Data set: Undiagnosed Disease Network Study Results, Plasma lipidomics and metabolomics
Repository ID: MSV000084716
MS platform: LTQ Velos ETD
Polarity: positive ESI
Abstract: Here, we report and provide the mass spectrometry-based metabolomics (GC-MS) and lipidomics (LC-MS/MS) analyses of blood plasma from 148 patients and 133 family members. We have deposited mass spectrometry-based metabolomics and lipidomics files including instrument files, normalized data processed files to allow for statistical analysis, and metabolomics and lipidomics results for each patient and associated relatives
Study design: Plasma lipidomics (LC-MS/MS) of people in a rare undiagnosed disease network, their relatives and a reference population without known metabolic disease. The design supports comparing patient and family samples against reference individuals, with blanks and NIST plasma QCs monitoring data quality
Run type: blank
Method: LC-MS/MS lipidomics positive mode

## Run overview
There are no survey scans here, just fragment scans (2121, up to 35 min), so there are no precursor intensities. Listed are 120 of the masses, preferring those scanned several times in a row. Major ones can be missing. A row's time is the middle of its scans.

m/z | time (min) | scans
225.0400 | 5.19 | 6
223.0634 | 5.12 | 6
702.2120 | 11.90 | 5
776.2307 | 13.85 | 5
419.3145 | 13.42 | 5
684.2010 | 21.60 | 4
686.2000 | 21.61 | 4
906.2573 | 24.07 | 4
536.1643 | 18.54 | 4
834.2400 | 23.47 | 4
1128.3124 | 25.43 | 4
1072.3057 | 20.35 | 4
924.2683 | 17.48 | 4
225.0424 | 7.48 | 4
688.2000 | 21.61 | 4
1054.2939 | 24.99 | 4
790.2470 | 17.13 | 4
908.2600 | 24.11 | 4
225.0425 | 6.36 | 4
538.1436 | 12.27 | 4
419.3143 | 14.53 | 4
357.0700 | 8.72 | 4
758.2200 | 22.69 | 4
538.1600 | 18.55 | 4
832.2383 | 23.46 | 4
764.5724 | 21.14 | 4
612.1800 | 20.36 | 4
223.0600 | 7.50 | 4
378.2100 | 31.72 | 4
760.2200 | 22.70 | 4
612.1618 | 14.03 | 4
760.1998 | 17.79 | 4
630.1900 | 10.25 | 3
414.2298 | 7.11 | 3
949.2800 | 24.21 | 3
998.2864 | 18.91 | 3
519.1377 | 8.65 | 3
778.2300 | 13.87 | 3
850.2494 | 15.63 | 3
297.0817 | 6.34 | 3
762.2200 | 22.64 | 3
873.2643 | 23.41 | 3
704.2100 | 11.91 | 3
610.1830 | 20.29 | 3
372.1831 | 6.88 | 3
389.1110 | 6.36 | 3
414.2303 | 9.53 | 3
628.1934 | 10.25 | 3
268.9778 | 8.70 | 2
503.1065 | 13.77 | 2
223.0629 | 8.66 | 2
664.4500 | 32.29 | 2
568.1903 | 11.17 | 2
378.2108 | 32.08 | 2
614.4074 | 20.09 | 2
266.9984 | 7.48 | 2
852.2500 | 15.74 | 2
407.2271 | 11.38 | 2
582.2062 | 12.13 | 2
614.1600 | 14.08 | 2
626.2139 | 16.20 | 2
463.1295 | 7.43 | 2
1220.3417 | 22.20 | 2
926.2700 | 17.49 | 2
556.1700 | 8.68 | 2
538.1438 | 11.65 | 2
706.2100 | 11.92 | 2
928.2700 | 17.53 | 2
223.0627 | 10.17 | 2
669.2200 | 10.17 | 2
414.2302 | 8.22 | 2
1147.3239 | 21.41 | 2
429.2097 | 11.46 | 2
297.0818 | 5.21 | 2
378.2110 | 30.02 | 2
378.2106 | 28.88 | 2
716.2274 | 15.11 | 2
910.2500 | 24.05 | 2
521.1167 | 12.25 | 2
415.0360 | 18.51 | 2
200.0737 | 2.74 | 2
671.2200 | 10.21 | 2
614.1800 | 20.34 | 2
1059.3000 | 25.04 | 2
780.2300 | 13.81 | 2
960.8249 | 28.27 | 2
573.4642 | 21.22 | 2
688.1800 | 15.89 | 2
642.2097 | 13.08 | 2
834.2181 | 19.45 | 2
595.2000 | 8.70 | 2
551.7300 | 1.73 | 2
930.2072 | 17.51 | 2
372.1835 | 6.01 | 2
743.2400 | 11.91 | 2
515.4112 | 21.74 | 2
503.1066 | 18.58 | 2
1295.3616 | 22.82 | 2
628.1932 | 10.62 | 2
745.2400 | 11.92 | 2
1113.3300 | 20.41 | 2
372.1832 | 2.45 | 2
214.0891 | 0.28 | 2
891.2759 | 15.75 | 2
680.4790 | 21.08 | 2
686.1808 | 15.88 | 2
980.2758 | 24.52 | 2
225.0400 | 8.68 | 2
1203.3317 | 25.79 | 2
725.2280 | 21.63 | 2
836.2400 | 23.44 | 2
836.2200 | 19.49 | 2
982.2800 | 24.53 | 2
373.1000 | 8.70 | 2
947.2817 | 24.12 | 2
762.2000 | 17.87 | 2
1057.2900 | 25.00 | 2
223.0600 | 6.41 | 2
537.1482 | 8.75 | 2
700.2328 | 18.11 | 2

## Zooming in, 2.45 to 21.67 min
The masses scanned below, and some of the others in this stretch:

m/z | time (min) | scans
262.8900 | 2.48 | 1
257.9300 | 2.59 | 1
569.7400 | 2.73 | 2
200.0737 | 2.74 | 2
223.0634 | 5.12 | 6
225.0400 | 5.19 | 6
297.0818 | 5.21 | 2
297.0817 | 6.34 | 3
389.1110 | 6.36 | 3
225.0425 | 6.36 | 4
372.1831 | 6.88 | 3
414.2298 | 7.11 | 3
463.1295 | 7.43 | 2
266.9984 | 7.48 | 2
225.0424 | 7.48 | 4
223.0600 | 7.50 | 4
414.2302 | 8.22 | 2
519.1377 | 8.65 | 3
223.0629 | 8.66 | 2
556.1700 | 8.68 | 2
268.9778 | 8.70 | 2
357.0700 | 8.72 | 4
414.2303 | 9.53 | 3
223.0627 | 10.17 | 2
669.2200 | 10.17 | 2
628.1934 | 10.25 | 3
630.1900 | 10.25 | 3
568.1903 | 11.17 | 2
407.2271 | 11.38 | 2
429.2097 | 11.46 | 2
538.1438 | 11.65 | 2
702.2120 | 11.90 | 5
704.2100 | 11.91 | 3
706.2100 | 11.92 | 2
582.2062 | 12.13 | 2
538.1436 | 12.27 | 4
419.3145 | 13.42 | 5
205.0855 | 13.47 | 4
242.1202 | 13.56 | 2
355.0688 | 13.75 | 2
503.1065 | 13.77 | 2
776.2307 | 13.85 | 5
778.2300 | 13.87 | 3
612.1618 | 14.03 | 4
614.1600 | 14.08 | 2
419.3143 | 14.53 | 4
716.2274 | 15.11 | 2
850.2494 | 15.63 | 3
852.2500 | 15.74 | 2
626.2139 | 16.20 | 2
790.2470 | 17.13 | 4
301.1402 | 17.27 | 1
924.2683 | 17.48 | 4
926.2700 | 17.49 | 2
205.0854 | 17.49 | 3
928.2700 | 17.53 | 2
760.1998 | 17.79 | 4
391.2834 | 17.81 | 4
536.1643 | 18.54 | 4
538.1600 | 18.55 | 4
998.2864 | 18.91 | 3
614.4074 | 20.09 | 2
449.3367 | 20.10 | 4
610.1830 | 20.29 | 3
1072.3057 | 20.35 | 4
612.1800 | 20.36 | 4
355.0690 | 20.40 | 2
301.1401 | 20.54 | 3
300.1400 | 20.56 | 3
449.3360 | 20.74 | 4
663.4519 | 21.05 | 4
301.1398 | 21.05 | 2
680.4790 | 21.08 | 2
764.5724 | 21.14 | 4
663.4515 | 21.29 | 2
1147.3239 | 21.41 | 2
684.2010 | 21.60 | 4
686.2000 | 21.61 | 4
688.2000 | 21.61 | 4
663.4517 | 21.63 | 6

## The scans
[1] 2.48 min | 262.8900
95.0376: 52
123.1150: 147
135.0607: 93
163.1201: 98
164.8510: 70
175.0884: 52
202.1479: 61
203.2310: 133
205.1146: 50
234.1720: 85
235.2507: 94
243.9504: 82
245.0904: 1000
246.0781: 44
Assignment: Likely inorganic or metal-containing ion. A better scan would help confirm this. (p = 0.68)

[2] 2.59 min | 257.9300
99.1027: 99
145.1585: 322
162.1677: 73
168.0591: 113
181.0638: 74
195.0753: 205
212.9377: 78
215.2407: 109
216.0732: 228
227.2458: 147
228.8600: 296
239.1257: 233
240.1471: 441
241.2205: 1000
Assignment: No formula scored well. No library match.

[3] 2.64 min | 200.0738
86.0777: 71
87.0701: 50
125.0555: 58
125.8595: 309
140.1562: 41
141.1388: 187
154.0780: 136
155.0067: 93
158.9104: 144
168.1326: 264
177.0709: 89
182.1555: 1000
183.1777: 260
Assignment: Ion formula probably C9H14NO2S+. Possibly formed in the source. Much of the strong signal is not assigned to this ion.

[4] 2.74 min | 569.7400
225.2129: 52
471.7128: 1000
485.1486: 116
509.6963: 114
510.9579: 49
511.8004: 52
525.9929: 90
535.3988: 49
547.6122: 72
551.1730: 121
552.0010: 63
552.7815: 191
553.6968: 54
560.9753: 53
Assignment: Likely inorganic or metal-containing ion. A better scan would help confirm this. (p = 0.78)

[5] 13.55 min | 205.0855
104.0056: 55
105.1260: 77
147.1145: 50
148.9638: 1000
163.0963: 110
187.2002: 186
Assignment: Composition C12H13O3+; not identified further. A better scan would help confirm this. Much of the strong signal is not assigned to this ion.

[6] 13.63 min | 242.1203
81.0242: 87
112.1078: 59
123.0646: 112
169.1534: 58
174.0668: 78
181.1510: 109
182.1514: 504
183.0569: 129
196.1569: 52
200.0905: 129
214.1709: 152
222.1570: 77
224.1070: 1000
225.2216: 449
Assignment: Ion formula probably C12H20NO2S+. A better scan would help confirm this. Much of the strong signal is not assigned to this ion.

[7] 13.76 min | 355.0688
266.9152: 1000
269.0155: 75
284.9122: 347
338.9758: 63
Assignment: Likely inorganic or metal-containing ion. A better scan would help confirm this. (p = 0.77)

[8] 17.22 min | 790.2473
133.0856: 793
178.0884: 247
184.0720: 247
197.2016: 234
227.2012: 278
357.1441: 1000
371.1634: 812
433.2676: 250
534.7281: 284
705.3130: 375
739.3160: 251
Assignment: Likely siloxane background ion. A better scan would help confirm this. (p = 0.93)

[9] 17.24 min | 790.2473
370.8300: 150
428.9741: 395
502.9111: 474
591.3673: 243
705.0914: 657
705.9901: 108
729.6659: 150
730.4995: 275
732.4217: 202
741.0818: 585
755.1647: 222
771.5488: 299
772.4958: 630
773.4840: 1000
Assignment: Likely siloxane background ion. A better scan would help confirm this. (p = 0.93)

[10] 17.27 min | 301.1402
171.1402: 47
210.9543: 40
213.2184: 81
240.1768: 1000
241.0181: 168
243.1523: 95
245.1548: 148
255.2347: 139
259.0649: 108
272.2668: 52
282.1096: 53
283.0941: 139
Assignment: Composition C16H22NaO4+; not identified further. Another ion of the same compound would help confirm this.

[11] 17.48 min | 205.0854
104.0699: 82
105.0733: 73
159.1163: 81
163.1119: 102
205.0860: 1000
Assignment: Ion formula probably C12H13O3+. A better scan would help confirm this.

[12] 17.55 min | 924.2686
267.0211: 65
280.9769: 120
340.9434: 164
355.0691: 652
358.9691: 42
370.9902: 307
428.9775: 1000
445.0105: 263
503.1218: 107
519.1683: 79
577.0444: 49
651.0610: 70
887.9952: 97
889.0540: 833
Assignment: Likely siloxane background ion. A better scan would help confirm this. (p = 0.93)

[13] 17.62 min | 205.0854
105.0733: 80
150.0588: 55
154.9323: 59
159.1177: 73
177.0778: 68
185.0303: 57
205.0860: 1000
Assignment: Ion formula probably C12H13O3+. A better scan would help confirm this.

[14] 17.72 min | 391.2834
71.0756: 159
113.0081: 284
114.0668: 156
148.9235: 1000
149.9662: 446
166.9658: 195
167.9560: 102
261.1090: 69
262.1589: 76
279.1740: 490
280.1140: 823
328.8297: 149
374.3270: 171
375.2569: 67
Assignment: Ion formula probably C24H39O4+. A better scan would help confirm this. Much of the strong signal is not assigned to this ion.

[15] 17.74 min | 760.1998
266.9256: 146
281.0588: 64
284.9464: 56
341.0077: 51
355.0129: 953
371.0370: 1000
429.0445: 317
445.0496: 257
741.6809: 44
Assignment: Likely siloxane background ion. A better scan would help confirm this. (p = 0.93)

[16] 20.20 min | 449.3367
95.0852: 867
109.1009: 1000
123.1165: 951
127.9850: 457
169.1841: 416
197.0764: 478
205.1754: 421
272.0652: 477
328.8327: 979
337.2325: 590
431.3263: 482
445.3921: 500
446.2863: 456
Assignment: Ion formula probably C26H45N2O4+.

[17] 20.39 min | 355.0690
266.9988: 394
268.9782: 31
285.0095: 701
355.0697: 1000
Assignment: Likely siloxane background ion. (p = 0.95)

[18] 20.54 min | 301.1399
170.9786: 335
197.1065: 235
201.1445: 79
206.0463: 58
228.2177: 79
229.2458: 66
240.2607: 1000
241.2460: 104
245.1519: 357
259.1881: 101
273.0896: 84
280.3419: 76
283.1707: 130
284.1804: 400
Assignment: Composition C16H22NaO4+; not identified further. Another ion of the same compound would help confirm this.

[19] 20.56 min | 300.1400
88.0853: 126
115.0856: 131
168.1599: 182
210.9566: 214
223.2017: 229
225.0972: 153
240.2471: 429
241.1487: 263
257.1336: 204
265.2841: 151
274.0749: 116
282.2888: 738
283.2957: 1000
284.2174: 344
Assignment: Losses from the precursor: HNCO to 257.1336. Fragments with one fitting formula: 115.0856 C5H11N2O+. No formula scored well. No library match.

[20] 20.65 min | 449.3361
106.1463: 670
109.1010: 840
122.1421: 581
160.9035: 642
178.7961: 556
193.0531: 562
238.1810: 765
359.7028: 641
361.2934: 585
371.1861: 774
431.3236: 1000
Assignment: Ion formula probably C26H45N2O4+.

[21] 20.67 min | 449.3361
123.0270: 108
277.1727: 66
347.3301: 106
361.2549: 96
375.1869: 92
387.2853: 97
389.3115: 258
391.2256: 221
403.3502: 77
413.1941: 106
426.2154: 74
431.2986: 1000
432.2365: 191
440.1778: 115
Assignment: Ion formula probably C26H45N2O4+. A better scan would help confirm this. Much of the strong signal is not assigned to this ion.

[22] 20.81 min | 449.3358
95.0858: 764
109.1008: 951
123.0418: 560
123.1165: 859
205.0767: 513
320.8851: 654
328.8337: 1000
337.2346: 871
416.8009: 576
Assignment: Ion formula probably C26H45N2O4+. A better scan would help confirm this.

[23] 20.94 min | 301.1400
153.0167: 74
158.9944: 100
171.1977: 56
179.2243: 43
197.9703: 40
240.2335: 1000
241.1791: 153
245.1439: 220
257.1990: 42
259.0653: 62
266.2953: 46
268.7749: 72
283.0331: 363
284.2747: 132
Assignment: Composition C16H22NaO4+; not identified further. Another ion of the same compound would help confirm this.

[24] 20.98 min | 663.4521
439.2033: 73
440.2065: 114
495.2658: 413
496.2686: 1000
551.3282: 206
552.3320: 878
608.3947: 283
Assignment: [M+H]+ of C42H63O4P, probably Tris(2,4-di-tert-butylphenyl)phosphate, CC(C)(C)c1ccc(OP(=O)(Oc2ccc(C(C)(C)C)cc2C(C)(C)C)Oc2ccc(C(C)(C)C)cc2C(C)(C)C)c(C(C)(C)C)c1.

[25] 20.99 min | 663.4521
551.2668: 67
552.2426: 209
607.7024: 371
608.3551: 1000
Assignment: Composition C42H64O4P+; not identified further. A better scan would help confirm this. Much of the strong signal is not assigned to this ion.

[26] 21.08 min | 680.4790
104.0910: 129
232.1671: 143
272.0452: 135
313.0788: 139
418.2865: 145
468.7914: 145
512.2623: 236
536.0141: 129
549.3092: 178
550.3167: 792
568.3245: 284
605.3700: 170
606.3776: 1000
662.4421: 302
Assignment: Composition C42H67NO4P+; not identified further. Another ion of the same compound would help confirm this.

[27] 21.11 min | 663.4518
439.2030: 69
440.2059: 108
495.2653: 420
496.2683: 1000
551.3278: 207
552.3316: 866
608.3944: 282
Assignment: [M+H]+ of C42H63O4P, probably Tris(2,4-di-tert-butylphenyl)phosphate, CC(C)(C)c1ccc(OP(=O)(Oc2ccc(C(C)(C)C)cc2C(C)(C)C)Oc2ccc(C(C)(C)C)cc2C(C)(C)C)c(C(C)(C)C)c1.

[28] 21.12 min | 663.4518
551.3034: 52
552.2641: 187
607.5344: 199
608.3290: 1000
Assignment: Composition C42H64O4P+; not identified further. A better scan would help confirm this. Much of the strong signal is not assigned to this ion.

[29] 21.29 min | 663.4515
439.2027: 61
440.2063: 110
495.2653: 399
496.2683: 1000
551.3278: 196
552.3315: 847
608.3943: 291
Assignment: [M+H]+ of C42H63O4P, probably Tris(2,4-di-tert-butylphenyl)phosphate, CC(C)(C)c1ccc(OP(=O)(Oc2ccc(C(C)(C)C)cc2C(C)(C)C)Oc2ccc(C(C)(C)C)cc2C(C)(C)C)c(C(C)(C)C)c1.

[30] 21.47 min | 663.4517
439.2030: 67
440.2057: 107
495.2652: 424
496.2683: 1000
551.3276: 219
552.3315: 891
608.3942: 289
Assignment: [M+H]+ of C42H63O4P, probably Tris(2,4-di-tert-butylphenyl)phosphate, CC(C)(C)c1ccc(OP(=O)(Oc2ccc(C(C)(C)C)cc2C(C)(C)C)Oc2ccc(C(C)(C)C)cc2C(C)(C)C)c(C(C)(C)C)c1.

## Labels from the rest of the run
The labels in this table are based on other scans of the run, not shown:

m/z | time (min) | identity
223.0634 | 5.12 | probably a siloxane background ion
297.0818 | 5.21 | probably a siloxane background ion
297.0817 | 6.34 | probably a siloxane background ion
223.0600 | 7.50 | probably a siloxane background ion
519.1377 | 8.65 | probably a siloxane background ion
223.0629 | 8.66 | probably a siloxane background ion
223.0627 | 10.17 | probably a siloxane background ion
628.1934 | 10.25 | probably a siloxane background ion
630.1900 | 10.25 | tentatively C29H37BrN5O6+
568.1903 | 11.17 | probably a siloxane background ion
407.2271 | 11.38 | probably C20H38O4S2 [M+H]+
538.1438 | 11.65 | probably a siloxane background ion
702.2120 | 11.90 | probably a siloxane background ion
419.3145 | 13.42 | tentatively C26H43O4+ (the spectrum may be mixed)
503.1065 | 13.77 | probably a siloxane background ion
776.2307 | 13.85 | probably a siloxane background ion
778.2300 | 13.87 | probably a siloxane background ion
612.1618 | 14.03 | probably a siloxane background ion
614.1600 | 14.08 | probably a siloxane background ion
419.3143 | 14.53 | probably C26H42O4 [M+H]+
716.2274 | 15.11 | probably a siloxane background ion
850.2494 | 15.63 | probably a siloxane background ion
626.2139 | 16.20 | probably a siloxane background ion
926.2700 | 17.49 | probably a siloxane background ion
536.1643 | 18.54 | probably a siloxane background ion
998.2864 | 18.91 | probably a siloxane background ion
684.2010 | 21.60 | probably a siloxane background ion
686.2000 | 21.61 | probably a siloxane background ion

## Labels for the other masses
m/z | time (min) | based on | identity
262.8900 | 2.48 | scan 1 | probably an inorganic or metal-containing ion
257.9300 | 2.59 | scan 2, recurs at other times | not assigned (perhaps background, or a peak's tail)
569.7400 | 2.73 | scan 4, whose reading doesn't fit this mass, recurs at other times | not assigned (perhaps background, or a peak's tail)
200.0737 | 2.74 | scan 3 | tentatively C9H14NO2S+ (the spectrum may be mixed)
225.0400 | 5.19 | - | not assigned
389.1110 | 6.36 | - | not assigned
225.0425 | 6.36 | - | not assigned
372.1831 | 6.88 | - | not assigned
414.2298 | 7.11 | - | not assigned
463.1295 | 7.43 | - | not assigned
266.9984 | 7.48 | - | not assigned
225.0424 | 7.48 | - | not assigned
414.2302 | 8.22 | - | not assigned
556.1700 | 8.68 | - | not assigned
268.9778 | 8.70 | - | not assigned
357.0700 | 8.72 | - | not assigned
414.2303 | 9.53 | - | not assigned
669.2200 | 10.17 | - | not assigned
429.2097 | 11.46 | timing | probably [M+Na]+ of the molecule that gives 407.2271 (C20H38O4S2)
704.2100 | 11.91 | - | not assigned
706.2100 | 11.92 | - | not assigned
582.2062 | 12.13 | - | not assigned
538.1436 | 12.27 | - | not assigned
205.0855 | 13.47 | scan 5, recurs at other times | probably C12H13O3+ (the spectrum may be mixed) (perhaps background, or a peak's tail)
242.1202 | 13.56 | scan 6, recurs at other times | tentatively C12H20NO2S+ (the spectrum may be mixed) (perhaps background, or a peak's tail)
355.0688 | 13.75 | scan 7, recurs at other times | probably an inorganic or metal-containing ion (perhaps background, or a peak's tail)
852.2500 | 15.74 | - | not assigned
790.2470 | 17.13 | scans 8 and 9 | probably a siloxane background ion
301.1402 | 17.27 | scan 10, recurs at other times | probably C16H22NaO4+ (perhaps background, or a peak's tail)
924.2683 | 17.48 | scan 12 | probably a siloxane background ion
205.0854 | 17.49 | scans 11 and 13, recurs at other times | tentatively C12H13O3+ (perhaps background, or a peak's tail)
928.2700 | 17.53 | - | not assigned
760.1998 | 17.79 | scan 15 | probably a siloxane background ion
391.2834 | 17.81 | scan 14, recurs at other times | tentatively C24H39O4+ (the spectrum may be mixed) (perhaps background, or a peak's tail)
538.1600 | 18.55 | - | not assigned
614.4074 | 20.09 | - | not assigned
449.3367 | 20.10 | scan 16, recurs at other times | tentatively C26H45N2O4+ (perhaps background, or a peak's tail)
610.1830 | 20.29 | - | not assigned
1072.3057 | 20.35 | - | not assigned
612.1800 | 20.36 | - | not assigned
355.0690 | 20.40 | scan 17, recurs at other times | probably a siloxane background ion (perhaps background, or a peak's tail)
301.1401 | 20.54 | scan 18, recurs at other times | probably C16H22NaO4+ (perhaps background, or a peak's tail)
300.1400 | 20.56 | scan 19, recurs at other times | not assigned (perhaps background, or a peak's tail)
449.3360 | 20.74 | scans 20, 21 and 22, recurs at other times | tentatively C26H45N2O4+ (perhaps background, or a peak's tail)
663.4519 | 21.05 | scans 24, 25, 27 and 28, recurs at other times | likely Tris(2,4-di-tert-butylphenyl)phosphate, C42H63O4P [M+H]+, usually a lab contaminant (perhaps background, or a peak's tail)
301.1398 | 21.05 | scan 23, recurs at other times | probably C16H22NaO4+ (perhaps background, or a peak's tail)
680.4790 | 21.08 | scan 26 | probably C42H67NO4P+
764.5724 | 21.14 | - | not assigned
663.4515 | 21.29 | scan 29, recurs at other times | likely Tris(2,4-di-tert-butylphenyl)phosphate, C42H63O4P [M+H]+, usually a lab contaminant (perhaps background, or a peak's tail)
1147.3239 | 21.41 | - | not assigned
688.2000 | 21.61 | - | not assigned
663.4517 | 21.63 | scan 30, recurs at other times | likely Tris(2,4-di-tert-butylphenyl)phosphate, C42H63O4P [M+H]+, usually a lab contaminant (perhaps background, or a peak's tail)

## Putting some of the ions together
- At 11.38 min, 2 masses probably come from one molecule, C20H38O4S2: 407.2271 [M+H]+ and 429.2097 [M+Na]+.